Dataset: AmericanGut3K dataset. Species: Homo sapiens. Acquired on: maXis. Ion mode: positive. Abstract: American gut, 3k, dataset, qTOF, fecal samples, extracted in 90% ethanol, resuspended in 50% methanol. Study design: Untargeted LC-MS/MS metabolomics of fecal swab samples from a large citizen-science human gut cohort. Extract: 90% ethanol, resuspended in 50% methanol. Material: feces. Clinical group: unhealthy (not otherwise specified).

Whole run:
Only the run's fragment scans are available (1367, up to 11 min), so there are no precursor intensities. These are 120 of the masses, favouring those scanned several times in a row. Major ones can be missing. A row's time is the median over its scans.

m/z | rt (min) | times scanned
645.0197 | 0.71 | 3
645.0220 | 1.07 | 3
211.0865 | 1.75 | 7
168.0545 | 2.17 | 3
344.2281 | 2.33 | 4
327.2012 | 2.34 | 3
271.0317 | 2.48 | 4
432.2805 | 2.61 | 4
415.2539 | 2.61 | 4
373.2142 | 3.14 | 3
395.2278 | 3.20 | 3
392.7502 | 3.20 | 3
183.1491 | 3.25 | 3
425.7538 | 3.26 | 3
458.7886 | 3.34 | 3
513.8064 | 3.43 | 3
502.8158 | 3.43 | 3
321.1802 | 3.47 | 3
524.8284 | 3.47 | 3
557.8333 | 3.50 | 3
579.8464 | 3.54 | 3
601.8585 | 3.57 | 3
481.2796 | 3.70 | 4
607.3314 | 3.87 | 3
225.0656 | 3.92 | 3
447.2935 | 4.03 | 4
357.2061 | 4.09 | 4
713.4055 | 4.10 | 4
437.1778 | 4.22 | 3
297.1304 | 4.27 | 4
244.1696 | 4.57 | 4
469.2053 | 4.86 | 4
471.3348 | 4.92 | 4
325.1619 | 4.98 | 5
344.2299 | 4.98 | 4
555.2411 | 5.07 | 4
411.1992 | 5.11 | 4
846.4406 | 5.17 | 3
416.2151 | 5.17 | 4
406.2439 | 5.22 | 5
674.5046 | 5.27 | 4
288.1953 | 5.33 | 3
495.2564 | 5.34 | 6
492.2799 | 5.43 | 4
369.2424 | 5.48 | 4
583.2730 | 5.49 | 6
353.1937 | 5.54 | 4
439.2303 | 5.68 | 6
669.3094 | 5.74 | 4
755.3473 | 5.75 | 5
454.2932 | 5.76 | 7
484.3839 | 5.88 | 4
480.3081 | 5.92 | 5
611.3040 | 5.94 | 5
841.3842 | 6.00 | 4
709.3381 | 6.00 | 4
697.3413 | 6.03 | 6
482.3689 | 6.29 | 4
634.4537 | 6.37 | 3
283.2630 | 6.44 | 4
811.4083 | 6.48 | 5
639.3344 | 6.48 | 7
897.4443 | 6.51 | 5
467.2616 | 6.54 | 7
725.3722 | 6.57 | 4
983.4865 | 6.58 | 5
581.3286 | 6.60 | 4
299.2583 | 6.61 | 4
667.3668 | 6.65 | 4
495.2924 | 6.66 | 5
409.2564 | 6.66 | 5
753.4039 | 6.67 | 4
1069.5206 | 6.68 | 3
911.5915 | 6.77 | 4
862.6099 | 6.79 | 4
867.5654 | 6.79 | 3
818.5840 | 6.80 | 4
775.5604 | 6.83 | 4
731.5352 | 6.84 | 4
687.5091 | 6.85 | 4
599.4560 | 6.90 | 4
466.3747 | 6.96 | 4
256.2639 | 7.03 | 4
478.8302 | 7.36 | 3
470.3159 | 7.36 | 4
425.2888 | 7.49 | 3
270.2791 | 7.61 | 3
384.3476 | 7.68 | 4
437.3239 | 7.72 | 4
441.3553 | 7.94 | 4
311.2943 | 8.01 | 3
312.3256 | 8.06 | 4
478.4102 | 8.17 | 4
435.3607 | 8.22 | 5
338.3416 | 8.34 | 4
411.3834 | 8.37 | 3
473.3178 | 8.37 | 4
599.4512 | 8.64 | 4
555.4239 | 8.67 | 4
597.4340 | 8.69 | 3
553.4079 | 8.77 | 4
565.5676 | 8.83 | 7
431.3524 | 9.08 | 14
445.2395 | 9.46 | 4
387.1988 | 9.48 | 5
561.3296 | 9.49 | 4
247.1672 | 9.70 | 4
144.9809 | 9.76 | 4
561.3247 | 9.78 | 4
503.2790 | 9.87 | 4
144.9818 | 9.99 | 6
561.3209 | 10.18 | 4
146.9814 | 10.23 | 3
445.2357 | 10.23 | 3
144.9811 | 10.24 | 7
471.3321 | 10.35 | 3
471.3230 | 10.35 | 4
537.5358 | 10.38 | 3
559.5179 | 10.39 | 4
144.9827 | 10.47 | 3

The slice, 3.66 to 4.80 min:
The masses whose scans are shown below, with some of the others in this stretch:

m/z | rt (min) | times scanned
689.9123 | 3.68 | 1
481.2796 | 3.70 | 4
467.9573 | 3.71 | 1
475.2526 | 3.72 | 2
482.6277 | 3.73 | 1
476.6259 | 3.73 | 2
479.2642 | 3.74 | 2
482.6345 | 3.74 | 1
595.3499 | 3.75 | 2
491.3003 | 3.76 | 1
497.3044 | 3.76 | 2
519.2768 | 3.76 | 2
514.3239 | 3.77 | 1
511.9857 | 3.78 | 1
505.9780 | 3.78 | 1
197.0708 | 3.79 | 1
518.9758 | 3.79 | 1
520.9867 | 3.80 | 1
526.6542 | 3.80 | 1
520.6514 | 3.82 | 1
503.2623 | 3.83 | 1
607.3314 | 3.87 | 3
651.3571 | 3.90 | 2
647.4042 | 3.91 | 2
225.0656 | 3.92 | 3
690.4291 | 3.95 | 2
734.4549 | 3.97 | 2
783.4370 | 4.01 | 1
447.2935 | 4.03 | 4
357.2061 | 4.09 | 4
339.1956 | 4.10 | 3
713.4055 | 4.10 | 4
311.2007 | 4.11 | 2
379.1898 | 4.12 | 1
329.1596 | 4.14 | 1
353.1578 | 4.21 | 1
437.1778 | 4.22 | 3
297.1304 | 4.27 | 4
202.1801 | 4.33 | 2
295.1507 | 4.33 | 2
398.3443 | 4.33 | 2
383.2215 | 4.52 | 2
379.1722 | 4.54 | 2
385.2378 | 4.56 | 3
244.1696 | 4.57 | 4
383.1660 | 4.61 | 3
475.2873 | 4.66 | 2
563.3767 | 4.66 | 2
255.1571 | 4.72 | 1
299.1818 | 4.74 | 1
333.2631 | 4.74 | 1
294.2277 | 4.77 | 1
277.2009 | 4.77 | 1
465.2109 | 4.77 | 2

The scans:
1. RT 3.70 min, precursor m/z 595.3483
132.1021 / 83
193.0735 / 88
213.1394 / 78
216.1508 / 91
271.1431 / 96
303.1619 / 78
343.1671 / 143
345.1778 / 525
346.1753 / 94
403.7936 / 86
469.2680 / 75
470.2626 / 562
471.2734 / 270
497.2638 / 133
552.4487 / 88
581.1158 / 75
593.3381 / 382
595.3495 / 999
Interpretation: Best ion formula, uncertain: C33H47N4O6+. (p = 0.58).
Fragment ions: 595.3495 C33H47N4O6+ (precursor); 497.2638 C28H37N2O6+ (C5H10N2 lost); 471.2734 C28H39O6+ (C5H8N4 lost); 470.2626 C26H36N3O5+ (C7H11NO lost); 469.2680 C27H37N2O5+ (C6H10N2O lost); 346.1753 C18H24N3O4+; 345.1778 C14H25N4O6+; 303.1619 C21H21NO+•; 271.1431 C16H19N2O2+; 216.1508 C15H20O+•; 213.1394 C14H17N2+; 193.0735 C10H11NO3+•; 132.1021 C6H14NO2+

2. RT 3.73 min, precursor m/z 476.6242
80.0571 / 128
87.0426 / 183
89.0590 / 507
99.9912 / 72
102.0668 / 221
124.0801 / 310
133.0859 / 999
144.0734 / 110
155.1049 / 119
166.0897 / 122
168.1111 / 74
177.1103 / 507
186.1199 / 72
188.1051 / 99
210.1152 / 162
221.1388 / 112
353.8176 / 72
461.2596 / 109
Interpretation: Low-mass fragments fit 133.0859 C6H13O3+, 89.0590 C4H9O2+.

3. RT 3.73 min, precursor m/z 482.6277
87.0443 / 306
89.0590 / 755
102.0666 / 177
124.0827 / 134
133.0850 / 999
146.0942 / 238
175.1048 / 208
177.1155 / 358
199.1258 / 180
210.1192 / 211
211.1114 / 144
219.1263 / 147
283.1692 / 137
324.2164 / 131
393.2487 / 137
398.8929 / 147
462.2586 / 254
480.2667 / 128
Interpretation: Low-mass fragments fit 89.0590 C4H9O2+, 87.0443 C4H7O2+.

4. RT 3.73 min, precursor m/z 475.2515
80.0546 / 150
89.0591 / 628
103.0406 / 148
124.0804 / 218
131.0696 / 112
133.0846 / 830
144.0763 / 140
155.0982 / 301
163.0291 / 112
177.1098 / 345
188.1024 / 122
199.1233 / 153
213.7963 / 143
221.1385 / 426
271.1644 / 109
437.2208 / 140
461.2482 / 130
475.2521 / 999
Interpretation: Best ion formula, uncertain: C21H40NaO10+. Another ion of the same compound would help confirm this.

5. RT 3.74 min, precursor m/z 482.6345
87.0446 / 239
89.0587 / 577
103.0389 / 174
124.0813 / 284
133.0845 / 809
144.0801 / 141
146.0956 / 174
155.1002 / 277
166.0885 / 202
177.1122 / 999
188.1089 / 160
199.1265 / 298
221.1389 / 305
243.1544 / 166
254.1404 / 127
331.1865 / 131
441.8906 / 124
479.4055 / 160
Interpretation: Low-mass fragments fit 146.0956 C10H12N+, 144.0801 C10H10N+, 103.0389 C4H7O3+, 89.0587 C4H9O2+, 87.0446 C4H7O2+.

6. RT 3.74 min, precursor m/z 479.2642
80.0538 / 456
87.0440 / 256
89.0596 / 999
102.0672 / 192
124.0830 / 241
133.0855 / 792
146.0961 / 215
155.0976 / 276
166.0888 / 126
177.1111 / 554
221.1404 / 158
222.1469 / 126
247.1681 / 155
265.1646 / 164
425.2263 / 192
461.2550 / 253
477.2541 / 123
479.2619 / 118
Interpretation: C26H39O8+; most likely C26H38O8 as [M+H]+. No structure assigned. A better scan would help confirm this. (p = 0.83).
Fragment ions: 479.2619 C26H39O8+ (precursor); 461.2550 C26H37O7+ (H2O lost); 265.1646 C12H25O6+; 247.1681 C16H23O2+; 177.1111 C8H17O4+; 133.0855 C6H13O3+; 89.0596 C4H9O2+; 87.0440 C4H7O2+

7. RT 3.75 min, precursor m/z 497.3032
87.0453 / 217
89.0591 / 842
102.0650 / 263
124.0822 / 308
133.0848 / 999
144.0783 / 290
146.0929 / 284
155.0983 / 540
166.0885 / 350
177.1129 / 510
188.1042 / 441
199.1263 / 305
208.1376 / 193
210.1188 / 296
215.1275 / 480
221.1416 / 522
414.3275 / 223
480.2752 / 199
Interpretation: Precursor loses NH3 to 480.2752. Low-mass fragments fit 102.0650 C3H8N3O+, 89.0591 C4H9O2+.

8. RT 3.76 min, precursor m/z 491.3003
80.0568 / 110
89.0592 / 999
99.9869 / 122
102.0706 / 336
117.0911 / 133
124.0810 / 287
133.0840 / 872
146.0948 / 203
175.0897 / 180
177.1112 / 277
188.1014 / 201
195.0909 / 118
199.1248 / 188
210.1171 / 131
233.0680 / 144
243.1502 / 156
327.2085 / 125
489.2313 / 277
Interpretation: Best ion formula, uncertain: C28H43O7+. A better scan would help confirm this. Much of the strong signal is not assigned to this ion.

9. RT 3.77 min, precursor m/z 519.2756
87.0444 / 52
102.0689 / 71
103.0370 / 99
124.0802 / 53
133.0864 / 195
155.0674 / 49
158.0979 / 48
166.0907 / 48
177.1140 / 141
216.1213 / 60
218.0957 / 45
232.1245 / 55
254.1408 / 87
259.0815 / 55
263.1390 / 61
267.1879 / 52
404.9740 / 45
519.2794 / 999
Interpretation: Low-mass fragments fit 133.0864 C6H13O3+, 87.0444 C4H7O2+.

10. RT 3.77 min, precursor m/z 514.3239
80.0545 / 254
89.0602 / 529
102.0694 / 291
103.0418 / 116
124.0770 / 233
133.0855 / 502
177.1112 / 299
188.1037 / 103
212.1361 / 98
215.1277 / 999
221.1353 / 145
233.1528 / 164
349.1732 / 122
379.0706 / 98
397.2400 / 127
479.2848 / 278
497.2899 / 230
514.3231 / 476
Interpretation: C23H48NO11+; most likely C23H44O11 as [M+NH4]+. No structure assigned. A better scan would help confirm this. (p = 0.78).
Ranked candidates for C23H44O11 [M+NH4]+: O=C(O)CCCCCCCC(=O)OCCOCCOCCOCCOCCOCCOCCO (in silico) 0.15; not listed 0.85
Fragment ions: 514.3231 C23H48NO11+ (precursor); 479.2848 C23H43O10+ (H2O + NH3 lost); 397.2400 C18H37O9+ (C5H11NO2 lost); 233.1528 C15H21O2+; 215.1277 C11H19O4+; 177.1112 C8H17O4+; 133.0855 C6H13O3+; 89.0602 C4H9O2+

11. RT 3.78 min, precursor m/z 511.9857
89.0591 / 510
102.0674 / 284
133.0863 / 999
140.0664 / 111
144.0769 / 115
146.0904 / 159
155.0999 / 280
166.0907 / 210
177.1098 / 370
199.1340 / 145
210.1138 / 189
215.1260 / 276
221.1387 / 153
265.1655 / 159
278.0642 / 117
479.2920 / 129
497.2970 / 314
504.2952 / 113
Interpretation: Low-mass fragments fit 133.0863 C6H13O3+, 89.0591 C4H9O2+.

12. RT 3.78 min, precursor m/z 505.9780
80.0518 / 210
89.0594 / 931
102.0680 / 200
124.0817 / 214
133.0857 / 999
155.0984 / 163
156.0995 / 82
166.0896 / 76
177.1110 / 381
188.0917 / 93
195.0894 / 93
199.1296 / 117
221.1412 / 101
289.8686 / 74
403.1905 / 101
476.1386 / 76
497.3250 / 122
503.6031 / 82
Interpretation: Low-mass fragments fit 89.0594 C4H9O2+.

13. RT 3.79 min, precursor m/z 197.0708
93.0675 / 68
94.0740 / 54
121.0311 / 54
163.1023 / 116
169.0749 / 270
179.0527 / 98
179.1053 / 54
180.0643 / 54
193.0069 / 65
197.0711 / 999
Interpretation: Best ion formula, uncertain: C12H9N2O+.

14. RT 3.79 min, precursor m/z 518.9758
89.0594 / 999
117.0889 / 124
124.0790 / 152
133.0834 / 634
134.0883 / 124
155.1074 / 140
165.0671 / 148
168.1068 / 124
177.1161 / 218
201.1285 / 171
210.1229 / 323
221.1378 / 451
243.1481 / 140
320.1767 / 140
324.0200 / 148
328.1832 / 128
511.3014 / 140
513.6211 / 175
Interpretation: Low-mass fragments fit 155.1074 C9H15O2+, 89.0594 C4H9O2+.

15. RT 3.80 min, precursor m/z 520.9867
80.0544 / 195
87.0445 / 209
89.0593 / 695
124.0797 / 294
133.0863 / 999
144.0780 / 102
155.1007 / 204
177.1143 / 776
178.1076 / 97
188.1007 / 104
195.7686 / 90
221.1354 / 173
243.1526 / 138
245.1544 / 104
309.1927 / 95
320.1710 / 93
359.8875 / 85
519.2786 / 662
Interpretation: Low-mass fragments fit 133.0863 C6H13O3+, 89.0593 C4H9O2+, 87.0445 C4H7O2+.

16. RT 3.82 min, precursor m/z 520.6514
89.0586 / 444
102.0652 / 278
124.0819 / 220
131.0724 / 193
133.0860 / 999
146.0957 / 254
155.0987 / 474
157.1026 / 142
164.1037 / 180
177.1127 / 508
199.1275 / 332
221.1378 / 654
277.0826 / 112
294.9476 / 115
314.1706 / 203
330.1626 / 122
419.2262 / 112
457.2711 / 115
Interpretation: Low-mass fragments fit 146.0957 C10H12N+, 133.0860 C6H13O3+, 102.0652 C3H8N3O+, 89.0586 C4H9O2+.

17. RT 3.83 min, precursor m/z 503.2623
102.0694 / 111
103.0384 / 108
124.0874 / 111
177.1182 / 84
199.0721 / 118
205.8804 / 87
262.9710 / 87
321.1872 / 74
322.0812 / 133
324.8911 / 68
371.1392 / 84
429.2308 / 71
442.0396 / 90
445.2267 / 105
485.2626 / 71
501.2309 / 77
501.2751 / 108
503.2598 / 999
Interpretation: Best ion formula, uncertain: C26H40NaO8+. A better scan would help confirm this.

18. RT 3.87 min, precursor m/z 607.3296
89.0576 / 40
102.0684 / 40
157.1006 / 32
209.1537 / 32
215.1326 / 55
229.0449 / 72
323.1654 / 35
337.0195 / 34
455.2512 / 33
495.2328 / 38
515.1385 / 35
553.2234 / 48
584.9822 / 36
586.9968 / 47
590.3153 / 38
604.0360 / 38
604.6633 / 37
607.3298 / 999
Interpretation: Best ion formula, uncertain: C29H51O13+. A better scan would help confirm this.

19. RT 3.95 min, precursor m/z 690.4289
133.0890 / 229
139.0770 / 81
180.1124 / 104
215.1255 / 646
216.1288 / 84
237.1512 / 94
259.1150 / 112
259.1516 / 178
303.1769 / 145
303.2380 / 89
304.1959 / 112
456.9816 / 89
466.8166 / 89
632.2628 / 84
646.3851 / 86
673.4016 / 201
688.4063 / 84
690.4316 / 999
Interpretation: Precursor loses NH3 to 673.4016.

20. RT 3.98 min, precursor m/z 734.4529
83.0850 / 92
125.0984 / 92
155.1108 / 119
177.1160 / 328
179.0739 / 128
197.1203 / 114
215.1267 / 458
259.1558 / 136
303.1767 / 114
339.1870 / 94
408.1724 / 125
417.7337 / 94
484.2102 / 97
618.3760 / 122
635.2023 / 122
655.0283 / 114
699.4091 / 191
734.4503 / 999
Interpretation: Ion formula C33H68NO16+; adduct and structure open. A better scan would help confirm this.

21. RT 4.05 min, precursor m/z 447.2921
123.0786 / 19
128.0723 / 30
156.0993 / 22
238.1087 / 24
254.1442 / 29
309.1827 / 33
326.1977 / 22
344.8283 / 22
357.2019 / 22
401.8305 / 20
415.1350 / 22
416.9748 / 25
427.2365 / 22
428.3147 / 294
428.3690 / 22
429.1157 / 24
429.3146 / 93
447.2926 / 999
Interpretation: Best ion formula, uncertain: C21H44NaO8+. Another ion of the same compound would help confirm this.

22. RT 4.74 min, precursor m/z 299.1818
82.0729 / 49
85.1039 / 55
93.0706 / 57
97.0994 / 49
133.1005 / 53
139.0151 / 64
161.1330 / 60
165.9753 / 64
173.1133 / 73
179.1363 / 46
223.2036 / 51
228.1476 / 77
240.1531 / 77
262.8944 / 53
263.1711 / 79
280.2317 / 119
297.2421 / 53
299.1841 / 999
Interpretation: Ion formula C14H28NaO5+; adduct and structure open. Another ion of the same compound would help confirm this.

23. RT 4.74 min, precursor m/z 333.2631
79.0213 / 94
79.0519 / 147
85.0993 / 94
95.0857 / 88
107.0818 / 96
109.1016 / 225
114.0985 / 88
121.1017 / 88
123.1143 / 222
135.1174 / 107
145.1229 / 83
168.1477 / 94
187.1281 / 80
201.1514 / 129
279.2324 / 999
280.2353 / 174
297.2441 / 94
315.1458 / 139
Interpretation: C18H37O5+; most likely C18H36O5 as [M+H]+. No structure assigned. (p = 0.84). Class: Fatty Acyls.
Fragment ions: 279.2324 C18H31O2+ (3 H2O lost); 145.1229 C8H17O2+ (C10H20O3 lost); 135.1174 C10H15+; 121.1017 C9H13+; 109.1016 C8H13+; 95.0857 C7H11+

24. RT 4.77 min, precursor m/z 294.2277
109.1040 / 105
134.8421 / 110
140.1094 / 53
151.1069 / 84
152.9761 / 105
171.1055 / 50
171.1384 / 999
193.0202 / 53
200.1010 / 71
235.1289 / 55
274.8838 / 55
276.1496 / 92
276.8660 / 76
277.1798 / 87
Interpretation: Best ion formula, uncertain: C14H32NO5+. Another ion of the same compound would help confirm this. Much of the strong signal is not assigned to this ion.

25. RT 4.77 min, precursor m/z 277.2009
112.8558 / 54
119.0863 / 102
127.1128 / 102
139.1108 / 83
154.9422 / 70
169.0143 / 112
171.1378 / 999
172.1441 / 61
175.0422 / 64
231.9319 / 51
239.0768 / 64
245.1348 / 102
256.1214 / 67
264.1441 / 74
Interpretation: Best ion formula, uncertain: C14H29O5+. A better scan would help confirm this. (p = 0.79).
Fragment ions: 171.1378 C10H19O2+ (C4H10O3 lost); 139.1108 C9H15O+

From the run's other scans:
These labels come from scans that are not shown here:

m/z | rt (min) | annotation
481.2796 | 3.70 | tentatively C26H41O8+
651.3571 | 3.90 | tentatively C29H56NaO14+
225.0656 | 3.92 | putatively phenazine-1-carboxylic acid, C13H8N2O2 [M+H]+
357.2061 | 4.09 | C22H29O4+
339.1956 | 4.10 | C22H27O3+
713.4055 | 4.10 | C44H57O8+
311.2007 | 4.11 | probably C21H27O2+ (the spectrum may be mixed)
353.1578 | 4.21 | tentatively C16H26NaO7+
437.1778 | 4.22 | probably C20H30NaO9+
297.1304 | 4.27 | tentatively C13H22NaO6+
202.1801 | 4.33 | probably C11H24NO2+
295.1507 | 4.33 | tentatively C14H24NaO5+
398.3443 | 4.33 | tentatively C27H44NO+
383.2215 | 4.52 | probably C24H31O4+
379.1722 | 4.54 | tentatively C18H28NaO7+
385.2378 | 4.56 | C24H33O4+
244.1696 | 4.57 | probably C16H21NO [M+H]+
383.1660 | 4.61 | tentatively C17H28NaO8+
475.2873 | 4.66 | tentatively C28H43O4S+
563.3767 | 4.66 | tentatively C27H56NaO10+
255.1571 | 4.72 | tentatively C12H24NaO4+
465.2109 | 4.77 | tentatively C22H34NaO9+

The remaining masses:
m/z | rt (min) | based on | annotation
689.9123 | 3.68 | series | probably an ethoxylated polymer, one of a series with steps of C2H4O
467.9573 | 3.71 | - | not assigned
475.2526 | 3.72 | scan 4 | tentatively C21H40NaO10+
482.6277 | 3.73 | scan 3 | not assigned
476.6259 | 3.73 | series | probably an ethoxylated polymer, one of a series with steps of C2H4O
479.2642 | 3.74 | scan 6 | probably C26H38O8 [M+H]+
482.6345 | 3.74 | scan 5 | not assigned
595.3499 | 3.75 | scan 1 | tentatively C33H47N4O6+
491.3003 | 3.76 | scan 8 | tentatively C28H43O7+ (the spectrum may be mixed), in a PEG-type series, so probably a contaminant
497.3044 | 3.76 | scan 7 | not assigned
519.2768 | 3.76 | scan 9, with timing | probably [M+Na]+ of the molecule that gives 514.3239 (C23H44O11)
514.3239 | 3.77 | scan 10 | probably C23H44O11 [M+NH4]+
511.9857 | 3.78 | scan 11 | not assigned
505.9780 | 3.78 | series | probably an ethoxylated polymer, one of a series with steps of C2H4O
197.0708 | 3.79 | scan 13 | tentatively C12H9N2O+
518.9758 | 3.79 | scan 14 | not assigned
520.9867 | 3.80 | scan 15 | not assigned
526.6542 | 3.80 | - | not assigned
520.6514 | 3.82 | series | probably an ethoxylated polymer, one of a series with steps of C2H4O
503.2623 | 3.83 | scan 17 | tentatively C26H40NaO8+
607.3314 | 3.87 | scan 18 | tentatively C29H51O13+
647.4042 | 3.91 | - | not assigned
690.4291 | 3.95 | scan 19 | not assigned
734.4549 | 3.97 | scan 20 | probably C33H68NO16+
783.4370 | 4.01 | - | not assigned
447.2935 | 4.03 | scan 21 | tentatively C21H44NaO8+
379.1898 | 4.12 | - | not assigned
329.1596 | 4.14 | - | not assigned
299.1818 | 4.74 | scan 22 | probably C14H28NaO5+
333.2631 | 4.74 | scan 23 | probably C18H36O5 [M+H]+
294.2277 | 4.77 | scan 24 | tentatively C14H32NO5+ (the spectrum may be mixed)
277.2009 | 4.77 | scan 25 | tentatively C14H29O5+

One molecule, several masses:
- At 3.77 min, 2 masses probably come from one molecule, C23H44O11: 514.3239 [M+NH4]+ and 519.2768 [M+Na]+.